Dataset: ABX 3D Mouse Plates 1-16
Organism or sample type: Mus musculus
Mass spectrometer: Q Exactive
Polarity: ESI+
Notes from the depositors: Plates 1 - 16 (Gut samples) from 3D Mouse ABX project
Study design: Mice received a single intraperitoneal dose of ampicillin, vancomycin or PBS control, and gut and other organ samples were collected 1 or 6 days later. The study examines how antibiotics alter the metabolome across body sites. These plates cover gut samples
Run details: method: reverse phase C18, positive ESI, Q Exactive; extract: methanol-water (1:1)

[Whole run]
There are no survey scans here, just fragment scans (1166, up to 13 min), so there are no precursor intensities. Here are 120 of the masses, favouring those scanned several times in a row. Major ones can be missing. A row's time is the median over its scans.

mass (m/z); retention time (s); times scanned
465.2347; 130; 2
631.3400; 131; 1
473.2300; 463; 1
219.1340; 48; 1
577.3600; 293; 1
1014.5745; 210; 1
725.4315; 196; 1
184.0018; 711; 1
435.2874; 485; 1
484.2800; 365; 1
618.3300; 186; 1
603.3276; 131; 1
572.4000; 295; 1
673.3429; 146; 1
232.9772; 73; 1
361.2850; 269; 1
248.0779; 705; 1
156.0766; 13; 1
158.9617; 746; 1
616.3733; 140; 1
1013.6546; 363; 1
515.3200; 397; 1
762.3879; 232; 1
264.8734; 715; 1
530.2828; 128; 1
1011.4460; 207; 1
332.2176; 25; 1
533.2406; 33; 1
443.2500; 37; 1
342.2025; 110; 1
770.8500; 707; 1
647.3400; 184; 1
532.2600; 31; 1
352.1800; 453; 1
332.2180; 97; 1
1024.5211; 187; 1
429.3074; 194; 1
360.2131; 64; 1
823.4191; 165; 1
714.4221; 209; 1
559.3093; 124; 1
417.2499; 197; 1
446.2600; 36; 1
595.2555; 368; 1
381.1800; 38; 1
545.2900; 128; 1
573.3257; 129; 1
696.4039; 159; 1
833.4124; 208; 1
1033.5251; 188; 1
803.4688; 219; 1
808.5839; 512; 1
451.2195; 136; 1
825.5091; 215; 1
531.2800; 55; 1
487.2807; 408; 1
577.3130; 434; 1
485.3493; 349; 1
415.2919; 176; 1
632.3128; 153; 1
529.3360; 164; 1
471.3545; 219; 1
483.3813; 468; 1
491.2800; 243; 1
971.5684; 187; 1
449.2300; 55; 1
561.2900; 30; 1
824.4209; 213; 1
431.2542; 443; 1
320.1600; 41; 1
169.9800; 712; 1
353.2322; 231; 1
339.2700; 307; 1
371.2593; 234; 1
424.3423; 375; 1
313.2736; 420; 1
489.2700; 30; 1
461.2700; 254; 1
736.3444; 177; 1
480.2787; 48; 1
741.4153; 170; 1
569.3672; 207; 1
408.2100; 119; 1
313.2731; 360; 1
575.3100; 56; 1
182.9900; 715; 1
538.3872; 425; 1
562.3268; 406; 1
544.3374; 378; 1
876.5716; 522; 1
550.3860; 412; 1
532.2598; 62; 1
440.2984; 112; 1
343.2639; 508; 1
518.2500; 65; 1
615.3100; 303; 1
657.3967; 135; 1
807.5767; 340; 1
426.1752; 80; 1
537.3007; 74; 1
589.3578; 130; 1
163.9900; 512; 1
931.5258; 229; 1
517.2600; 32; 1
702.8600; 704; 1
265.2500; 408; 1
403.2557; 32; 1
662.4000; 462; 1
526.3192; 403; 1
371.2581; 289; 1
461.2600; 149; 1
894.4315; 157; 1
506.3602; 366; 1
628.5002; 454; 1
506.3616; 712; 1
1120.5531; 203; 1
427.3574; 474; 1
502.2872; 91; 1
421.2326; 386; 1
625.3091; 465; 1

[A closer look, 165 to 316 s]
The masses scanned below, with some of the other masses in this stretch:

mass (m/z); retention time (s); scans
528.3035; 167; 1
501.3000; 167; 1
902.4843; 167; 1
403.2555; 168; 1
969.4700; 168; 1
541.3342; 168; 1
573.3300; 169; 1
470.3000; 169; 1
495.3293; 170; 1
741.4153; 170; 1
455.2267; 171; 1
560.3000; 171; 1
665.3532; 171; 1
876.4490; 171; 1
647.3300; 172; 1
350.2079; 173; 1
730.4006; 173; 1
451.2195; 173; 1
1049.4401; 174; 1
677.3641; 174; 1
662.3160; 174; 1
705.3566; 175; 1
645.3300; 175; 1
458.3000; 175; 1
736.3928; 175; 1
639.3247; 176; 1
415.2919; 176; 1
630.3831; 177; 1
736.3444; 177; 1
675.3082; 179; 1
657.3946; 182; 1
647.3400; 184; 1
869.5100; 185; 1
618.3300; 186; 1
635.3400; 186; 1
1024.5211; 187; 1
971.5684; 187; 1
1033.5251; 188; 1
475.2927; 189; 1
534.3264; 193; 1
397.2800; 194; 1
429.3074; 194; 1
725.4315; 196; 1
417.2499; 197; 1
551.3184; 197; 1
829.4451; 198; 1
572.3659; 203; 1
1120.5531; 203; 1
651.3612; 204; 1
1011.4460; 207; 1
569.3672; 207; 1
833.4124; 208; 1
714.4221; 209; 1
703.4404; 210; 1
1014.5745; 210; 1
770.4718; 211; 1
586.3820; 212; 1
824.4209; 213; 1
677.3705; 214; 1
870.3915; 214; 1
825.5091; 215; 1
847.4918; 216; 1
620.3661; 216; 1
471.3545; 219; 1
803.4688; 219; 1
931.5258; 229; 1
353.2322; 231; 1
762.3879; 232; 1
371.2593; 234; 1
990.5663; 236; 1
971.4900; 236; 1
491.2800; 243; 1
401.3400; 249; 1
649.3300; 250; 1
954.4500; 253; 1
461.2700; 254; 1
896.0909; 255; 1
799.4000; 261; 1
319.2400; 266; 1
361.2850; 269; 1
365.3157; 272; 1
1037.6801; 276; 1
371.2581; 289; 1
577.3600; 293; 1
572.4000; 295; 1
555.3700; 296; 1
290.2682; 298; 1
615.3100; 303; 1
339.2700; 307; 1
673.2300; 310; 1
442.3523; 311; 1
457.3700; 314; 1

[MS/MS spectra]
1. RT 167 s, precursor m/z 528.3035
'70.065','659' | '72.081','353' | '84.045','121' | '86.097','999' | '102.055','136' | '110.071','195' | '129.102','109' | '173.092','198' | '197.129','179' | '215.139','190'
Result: Likely formula C24H41N5O8 ([M+H]+, ion C24H42N5O8+). This scan alone may not settle the call. Confidence 0.91.
Peak formulas, by exact mass:
  70.065: C4H8N+
  72.081: C4H10N+
  84.045: C4H6NO+
  86.097: C5H12N+
  102.055: C4H8NO2+
  110.071: C5H8N3+
  173.092: C7H13N2O3+
  197.129: C10H17N2O2+
  215.139: C10H19N2O3+

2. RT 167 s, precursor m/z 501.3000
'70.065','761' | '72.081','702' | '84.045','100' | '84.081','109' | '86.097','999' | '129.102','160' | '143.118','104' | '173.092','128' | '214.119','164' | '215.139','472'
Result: Ranked ion formulas (unconfirmed): C27H42N4O3P+, score 0.17. Fragments with one fitting formula: 173.092 C7H13N2O3+, 143.118 C7H15N2O+, 86.097 C5H12N+, 84.081 C5H10N+, 84.045 C4H6NO+, 72.081 C4H10N+, 70.065 C4H8N+.

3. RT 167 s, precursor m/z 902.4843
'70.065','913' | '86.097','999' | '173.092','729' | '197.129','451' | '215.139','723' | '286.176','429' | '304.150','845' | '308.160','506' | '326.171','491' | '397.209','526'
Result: Tentative composition C39H68N9O15+. Confidence 0.66.
Peak formulas, by exact mass:
  70.065: C4H8N+
  86.097: C5H12N+
  173.092: C7H13N2O3+
  197.129: C10H17N2O2+
  215.139: C10H19N2O3+
  286.176: C13H24N3O4+
  304.150: C12H22N3O6+
  308.160: C15H22N3O4+
  326.171: C15H24N3O5+

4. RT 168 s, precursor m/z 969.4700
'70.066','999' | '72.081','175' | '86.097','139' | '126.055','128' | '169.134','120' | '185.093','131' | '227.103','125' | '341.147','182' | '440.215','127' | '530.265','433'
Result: Fragments with one fitting formula: 169.134 C9H17N2O+, 126.055 C6H8NO2+, 86.097 C5H12N+, 72.081 C4H10N+, 70.066 C4H8N+.

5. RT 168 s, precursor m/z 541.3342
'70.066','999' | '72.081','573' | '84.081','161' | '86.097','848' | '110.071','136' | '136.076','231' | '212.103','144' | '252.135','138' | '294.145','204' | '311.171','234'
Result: Tentative composition C25H45N6O7+. This ion alone may not settle the call. Confidence 0.86.
Peak formulas, by exact mass:
  70.066: C4H8N+
  72.081: C4H10N+
  84.081: C5H10N+
  86.097: C5H12N+
  110.071: C5H8N3+
  136.076: C8H10NO+
  212.103: C9H14N3O3+
  252.135: C12H18N3O3+
  294.145: C14H20N3O4+
  311.171: C14H23N4O4+

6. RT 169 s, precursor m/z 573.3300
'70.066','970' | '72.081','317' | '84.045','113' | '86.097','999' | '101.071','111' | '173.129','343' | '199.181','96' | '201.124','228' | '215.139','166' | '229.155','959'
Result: Fragments with one fitting formula: 173.129 C8H17N2O2+, 101.071 C4H9N2O+, 86.097 C5H12N+, 84.045 C4H6NO+, 72.081 C4H10N+, 70.066 C4H8N+.

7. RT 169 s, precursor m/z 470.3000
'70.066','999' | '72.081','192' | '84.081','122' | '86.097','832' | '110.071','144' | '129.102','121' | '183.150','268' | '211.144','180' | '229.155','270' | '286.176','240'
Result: Likely formula C22H39N5O6 ([M+H]+, ion C22H40N5O6+). This scan alone may not settle the call. Confidence 0.87.
Peak formulas, by exact mass:
  70.066: C4H8N+
  72.081: C4H10N+
  84.081: C5H10N+
  86.097: C5H12N+
  110.071: C5H8N3+
  183.150: C10H19N2O+
  211.144: C11H19N2O2+
  229.155: C11H21N2O3+
  286.176: C13H24N3O4+

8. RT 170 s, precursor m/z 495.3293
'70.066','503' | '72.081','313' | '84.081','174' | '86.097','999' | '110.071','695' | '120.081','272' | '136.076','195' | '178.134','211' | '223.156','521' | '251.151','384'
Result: Likely formula C24H42N6O5 ([M+H]+, ion C24H43N6O5+). Confidence 0.84.
Peak formulas, by exact mass:
  70.066: C4H8N+
  72.081: C4H10N+
  84.081: C5H10N+
  86.097: C5H12N+
  110.071: C5H8N3+
  120.081: C8H10N+
  136.076: C8H10NO+
  178.134: C10H16N3+
  223.156: C11H19N4O+
  251.151: C12H19N4O2+

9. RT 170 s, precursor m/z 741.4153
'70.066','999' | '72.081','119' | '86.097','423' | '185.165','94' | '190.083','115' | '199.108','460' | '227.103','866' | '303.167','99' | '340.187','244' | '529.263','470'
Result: Likely formula C33H56N8O11 ([M+H]+, ion C33H57N8O11+). Confidence 0.75.
Peak formulas, by exact mass:
  70.066: C4H8N+
  72.081: C4H10N+
  86.097: C5H12N+
  185.165: C10H21N2O+
  190.083: C6H12N3O4+
  199.108: C9H15N2O3+
  227.103: C10H15N2O4+
  303.167: C12H23N4O5+
  529.263: C22H37N6O9+

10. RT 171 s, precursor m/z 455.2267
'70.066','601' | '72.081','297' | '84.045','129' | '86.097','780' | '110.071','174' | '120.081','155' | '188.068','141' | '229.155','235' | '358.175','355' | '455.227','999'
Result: Likely formula C22H32N4O5 ([M+Na]+, ion C22H32N4NaO5+). This ion alone may not settle the call. Confidence 0.88.
Peak formulas, by exact mass:
  70.066: C4H8N+
  72.081: C4H10N+
  84.045: C4H6NO+
  86.097: C5H12N+
  110.071: C5H8N3+
  120.081: C8H10N+
  188.068: C9H11NNaO2+
  229.155: C11H21N2O3+
  358.175: C17H25N3NaO4+ (loss of C5H7NO)
  455.227: precursor

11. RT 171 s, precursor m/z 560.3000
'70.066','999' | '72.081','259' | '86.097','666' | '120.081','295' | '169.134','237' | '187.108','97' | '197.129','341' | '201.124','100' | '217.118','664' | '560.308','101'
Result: Ranked ion formulas (unconfirmed): C26H46N3O8S+, score 0.11. Fragments with one fitting formula: 169.134 C9H17N2O+, 120.081 C8H10N+, 86.097 C5H12N+, 72.081 C4H10N+, 70.066 C4H8N+.

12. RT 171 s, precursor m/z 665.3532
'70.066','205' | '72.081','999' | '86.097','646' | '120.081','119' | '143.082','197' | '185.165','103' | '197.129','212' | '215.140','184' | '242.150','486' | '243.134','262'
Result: Likely formula C31H48N6O10 ([M+H]+, ion C31H49N6O10+). Confidence 0.79.
Peak formulas, by exact mass:
  70.066: C4H8N+
  72.081: C4H10N+
  86.097: C5H12N+
  120.081: C8H10N+
  143.082: C6H11N2O2+
  185.165: C10H21N2O+
  197.129: C10H17N2O2+
  215.140: C10H19N2O3+
  242.150: C11H20N3O3+
  243.134: C11H19N2O4+
Chance of each structure for C31H48N6O10 [M+H]+:
  CC(C)CC(NC(=O)C(NC(=O)C(C)NC(=O)C(C)N)C(C)C)C(=O)NC(CCC(=O)O)C(=O)NC(Cc1ccc(O)cc1)C(=O)O (in silico): 0.11
  none of these: 0.89

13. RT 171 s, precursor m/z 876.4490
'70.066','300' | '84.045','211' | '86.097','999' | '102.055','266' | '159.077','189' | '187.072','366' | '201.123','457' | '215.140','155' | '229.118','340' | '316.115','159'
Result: Fragments with one fitting formula: 159.077 C6H11N2O3+, 102.055 C4H8NO2+, 86.097 C5H12N+, 84.045 C4H6NO+, 70.066 C4H8N+.

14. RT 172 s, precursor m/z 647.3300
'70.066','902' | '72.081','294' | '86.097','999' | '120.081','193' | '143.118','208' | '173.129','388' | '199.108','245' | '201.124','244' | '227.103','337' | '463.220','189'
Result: Fragments with one fitting formula: 173.129 C8H17N2O2+, 143.118 C7H15N2O+, 120.081 C8H10N+, 86.097 C5H12N+, 72.081 C4H10N+, 70.066 C4H8N+.

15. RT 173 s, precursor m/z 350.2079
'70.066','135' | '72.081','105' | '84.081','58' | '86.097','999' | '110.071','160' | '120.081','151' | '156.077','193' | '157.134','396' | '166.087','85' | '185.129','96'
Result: Tentatively Ile-Ala-Phe, CCC(C)C(N)C(=O)NC(C)C(=O)NC(Cc1ccccc1)C(=O)O or a related isomer (C18H27N3O4, [M+H]+). Confidence 0.69.
Peak formulas, by exact mass:
  70.066: C4H8N+
  72.081: C4H10N+
  84.081: C5H10N+
  86.097: C5H12N+
  110.071: C5H8N3+
  120.081: C8H10N+
  156.077: C6H10N3O2+
  157.134: C8H17N2O+
  166.087: C9H12NO2+
  185.129: C9H17N2O2+

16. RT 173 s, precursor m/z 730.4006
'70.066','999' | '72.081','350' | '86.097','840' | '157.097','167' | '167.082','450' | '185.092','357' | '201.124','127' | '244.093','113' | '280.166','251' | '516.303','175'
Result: Fragments with one fitting formula: 167.082 C8H11N2O2+, 157.097 C7H13N2O2+, 86.097 C5H12N+, 72.081 C4H10N+, 70.066 C4H8N+.

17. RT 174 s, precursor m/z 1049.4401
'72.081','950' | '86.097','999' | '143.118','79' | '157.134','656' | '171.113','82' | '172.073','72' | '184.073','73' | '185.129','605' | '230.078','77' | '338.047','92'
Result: Fragments with one fitting formula: 171.113 C8H15N2O2+, 157.134 C8H17N2O+, 86.097 C5H12N+, 72.081 C4H10N+.

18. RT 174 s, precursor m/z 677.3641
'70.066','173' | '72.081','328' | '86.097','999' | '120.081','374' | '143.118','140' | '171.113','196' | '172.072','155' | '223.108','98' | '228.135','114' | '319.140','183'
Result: Tentative composition C36H49N6O7+. The call may need more than this one scan. Confidence 0.52.
Peak formulas, by exact mass:
  70.066: C4H8N+
  72.081: C4H10N+
  86.097: C5H12N+
  120.081: C8H10N+
  143.118: C7H15N2O+
  171.113: C8H15N2O2+
  172.072: C6H10N3O3+
  223.108: C11H15N2O3+
  228.135: C10H18N3O3+
  319.140: C15H19N4O4+

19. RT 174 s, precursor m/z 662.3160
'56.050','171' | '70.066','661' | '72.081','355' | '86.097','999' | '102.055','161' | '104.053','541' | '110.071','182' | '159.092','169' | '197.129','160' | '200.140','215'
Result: Tentative composition C30H44N7O10+. The call may need more than this one scan. Confidence 0.70.
Peak formulas, by exact mass:
  56.050: C3H6N+
  70.066: C4H8N+
  72.081: C4H10N+
  86.097: C5H12N+
  102.055: C4H8NO2+
  110.071: C5H8N3+
  159.092: C10H11N2+
  197.129: C10H17N2O2+
  200.140: C9H18N3O2+
Chance of each structure for C30H43N7O10 [M+H]+:
  CC(C)CC(NC(=O)C(N)CC(N)=O)C(=O)NC(CCC(=O)O)C(=O)NC(Cc1c[nH]c2ccccc12)C(=O)NC(C(=O)O)C(C)O (in silico): 0.10
  none of these: 0.90

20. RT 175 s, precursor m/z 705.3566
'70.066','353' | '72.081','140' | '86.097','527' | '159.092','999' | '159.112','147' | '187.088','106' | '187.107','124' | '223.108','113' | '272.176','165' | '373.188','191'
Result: Fragments with one fitting formula: 159.092 C10H11N2+, 86.097 C5H12N+, 72.081 C4H10N+, 70.066 C4H8N+.

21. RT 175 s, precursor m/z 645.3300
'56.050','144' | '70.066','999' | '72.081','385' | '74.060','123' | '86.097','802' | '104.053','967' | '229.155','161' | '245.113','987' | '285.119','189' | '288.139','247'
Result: Fragments with one fitting formula: 86.097 C5H12N+, 74.060 C3H8NO+, 72.081 C4H10N+, 70.066 C4H8N+, 56.050 C3H6N+.

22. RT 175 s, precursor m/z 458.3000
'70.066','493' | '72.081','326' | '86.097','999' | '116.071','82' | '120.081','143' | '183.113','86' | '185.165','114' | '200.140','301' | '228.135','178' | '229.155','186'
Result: Likely formula C21H39N5O6 ([M+H]+, ion C21H40N5O6+). Confidence 0.85.
Peak formulas, by exact mass:
  70.066: C4H8N+
  72.081: C4H10N+
  86.097: C5H12N+
  116.071: C5H10NO2+
  120.081: C8H10N+
  183.113: C9H15N2O2+
  185.165: C10H21N2O+
  200.140: C9H18N3O2+
  228.135: C10H18N3O3+
  229.155: C11H21N2O3+

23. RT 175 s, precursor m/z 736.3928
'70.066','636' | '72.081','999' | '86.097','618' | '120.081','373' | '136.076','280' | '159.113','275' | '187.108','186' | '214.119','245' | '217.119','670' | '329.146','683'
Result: Fragments with one fitting formula: 159.113 C7H15N2O2+, 136.076 C8H10NO+, 120.081 C8H10N+, 86.097 C5H12N+, 72.081 C4H10N+, 70.066 C4H8N+.

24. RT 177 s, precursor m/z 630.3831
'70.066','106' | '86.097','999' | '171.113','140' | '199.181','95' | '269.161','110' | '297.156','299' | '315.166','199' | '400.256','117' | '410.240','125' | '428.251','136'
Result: Likely formula C28H51N7O9 ([M+H]+, ion C28H52N7O9+). This scan alone may not settle the call. Confidence 0.78.
Peak formulas, by exact mass:
  70.066: C4H8N+
  86.097: C5H12N+
  171.113: C8H15N2O2+
  199.181: C11H23N2O+
  428.251: C19H34N5O6+

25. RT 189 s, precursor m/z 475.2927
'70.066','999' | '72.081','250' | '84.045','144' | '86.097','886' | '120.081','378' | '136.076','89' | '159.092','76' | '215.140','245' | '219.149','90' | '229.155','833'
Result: Fragments with one fitting formula: 159.092 C10H11N2+, 136.076 C8H10NO+, 120.081 C8H10N+, 86.097 C5H12N+, 84.045 C4H6NO+, 72.081 C4H10N+, 70.066 C4H8N+.

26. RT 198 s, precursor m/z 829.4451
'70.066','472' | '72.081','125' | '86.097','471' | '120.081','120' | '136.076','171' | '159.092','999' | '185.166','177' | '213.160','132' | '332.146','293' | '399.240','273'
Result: Fragments with one fitting formula: 159.092 C10H11N2+, 136.076 C8H10NO+, 120.081 C8H10N+, 86.097 C5H12N+, 72.081 C4H10N+, 70.066 C4H8N+.

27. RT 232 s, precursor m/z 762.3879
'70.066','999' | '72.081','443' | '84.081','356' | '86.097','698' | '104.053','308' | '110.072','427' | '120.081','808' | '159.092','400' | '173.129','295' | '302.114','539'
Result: Fragments with one fitting formula: 173.129 C8H17N2O2+, 159.092 C10H11N2+, 120.081 C8H10N+, 110.072 C5H8N3+, 86.097 C5H12N+, 84.081 C5H10N+, 72.081 C4H10N+, 70.066 C4H8N+.

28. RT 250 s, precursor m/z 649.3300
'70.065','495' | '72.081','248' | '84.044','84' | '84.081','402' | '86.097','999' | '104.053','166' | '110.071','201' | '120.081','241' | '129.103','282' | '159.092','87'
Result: Tentative composition C29H45N8O9+. The call may need more than this one scan. Confidence 0.51.
Peak formulas, by exact mass:
  70.065: C4H8N+
  72.081: C4H10N+
  84.044: C4H6NO+
  84.081: C5H10N+
  86.097: C5H12N+
  110.071: C5H8N3+
  120.081: C8H10N+
  159.092: C10H11N2+

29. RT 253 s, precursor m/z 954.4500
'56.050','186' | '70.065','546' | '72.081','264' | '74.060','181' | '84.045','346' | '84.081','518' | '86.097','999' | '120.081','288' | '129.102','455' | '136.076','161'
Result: Fragments with one fitting formula: 136.076 C8H10NO+, 120.081 C8H10N+, 86.097 C5H12N+, 84.081 C5H10N+, 84.045 C4H6NO+, 74.060 C3H8NO+, 72.081 C4H10N+, 70.065 C4H8N+, 56.050 C3H6N+.

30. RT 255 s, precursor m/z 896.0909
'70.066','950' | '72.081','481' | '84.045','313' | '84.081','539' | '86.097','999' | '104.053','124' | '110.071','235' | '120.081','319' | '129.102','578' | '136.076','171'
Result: Fragments with one fitting formula: 136.076 C8H10NO+, 120.081 C8H10N+, 110.071 C5H8N3+, 86.097 C5H12N+, 84.081 C5H10N+, 84.045 C4H6NO+, 72.081 C4H10N+, 70.066 C4H8N+.

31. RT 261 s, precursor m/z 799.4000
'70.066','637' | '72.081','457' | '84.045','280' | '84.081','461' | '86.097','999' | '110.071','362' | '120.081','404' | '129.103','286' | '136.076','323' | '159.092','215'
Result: Fragments with one fitting formula: 159.092 C10H11N2+, 136.076 C8H10NO+, 120.081 C8H10N+, 110.071 C5H8N3+, 86.097 C5H12N+, 84.081 C5H10N+, 84.045 C4H6NO+, 72.081 C4H10N+, 70.066 C4H8N+.

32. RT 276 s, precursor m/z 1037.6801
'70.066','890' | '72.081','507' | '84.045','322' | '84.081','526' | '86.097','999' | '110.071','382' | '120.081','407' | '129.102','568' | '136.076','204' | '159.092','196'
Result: Fragments with one fitting formula: 159.092 C10H11N2+, 136.076 C8H10NO+, 120.081 C8H10N+, 110.071 C5H8N3+, 86.097 C5H12N+, 84.081 C5H10N+, 84.045 C4H6NO+, 72.081 C4H10N+, 70.066 C4H8N+.

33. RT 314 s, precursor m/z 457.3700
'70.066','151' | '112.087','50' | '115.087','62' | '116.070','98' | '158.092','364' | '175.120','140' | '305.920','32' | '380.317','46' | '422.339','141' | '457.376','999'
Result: Fragments with one fitting formula: 158.092 C6H12N3O2+, 116.070 C5H10NO2+, 115.087 C5H11N2O+, 112.087 C5H10N3+, 70.066 C4H8N+.

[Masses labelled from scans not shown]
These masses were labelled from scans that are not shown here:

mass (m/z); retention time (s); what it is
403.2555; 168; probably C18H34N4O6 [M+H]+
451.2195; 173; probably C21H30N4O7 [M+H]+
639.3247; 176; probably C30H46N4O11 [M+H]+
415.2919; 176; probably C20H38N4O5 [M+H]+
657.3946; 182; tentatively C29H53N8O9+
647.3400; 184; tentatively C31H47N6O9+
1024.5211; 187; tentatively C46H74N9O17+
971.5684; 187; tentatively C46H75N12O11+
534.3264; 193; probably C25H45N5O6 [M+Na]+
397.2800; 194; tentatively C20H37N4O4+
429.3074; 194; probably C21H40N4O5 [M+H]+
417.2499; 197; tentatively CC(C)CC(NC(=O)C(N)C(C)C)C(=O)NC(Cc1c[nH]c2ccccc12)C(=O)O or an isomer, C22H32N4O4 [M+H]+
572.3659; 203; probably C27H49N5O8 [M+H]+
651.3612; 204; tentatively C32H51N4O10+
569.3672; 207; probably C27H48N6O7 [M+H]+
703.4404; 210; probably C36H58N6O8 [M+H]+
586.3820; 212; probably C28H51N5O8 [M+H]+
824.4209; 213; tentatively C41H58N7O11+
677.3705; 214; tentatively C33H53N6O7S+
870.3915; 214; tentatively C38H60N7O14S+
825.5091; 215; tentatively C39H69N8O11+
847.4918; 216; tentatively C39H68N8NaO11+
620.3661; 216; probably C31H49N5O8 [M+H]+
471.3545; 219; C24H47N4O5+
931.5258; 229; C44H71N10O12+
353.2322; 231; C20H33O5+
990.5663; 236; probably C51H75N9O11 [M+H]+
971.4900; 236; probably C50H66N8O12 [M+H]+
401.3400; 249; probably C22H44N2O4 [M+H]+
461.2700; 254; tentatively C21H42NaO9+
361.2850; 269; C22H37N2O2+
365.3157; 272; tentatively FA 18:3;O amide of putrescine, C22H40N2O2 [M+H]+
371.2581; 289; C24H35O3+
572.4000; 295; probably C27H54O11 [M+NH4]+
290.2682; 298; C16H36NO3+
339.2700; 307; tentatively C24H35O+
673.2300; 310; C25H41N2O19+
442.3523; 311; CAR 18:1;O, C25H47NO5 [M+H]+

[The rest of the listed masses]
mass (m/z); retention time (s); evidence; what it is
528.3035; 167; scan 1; probably C24H41N5O8 [M+H]+
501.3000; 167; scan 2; unknown
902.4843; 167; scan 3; tentatively C39H68N9O15+
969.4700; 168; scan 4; unknown
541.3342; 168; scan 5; tentatively C25H45N6O7+
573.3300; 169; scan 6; unknown
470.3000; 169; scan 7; probably C22H39N5O6 [M+H]+
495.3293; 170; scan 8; probably C24H42N6O5 [M+H]+
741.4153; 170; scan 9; probably C33H56N8O11 [M+H]+
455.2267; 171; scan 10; probably C22H32N4O5 [M+Na]+
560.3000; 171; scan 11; unknown
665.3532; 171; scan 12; probably C31H48N6O10 [M+H]+
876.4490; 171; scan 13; unknown
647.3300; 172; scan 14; unknown
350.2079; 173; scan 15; tentatively Ile-Ala-Phe or an isomer, C18H27N3O4 [M+H]+
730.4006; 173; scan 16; unknown
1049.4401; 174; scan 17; unknown
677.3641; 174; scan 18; tentatively C36H49N6O7+
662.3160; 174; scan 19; tentatively C30H44N7O10+
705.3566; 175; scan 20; unknown
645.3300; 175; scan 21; unknown
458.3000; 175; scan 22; probably C21H39N5O6 [M+H]+
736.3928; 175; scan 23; unknown
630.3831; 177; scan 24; probably C28H51N7O9 [M+H]+
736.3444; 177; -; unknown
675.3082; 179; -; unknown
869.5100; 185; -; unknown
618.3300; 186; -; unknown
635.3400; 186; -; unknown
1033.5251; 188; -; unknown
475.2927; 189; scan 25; unknown
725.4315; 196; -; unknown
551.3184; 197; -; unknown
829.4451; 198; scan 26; unknown
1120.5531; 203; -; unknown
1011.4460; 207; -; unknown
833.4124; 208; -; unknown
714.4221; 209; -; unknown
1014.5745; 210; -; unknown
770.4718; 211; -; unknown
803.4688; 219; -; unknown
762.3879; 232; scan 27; unknown
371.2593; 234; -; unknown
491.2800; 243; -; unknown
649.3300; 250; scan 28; tentatively C29H45N8O9+
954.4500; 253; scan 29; unknown
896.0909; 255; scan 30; unknown
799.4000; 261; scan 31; unknown
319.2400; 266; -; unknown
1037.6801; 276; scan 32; unknown
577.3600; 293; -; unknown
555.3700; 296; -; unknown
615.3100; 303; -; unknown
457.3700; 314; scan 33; unknown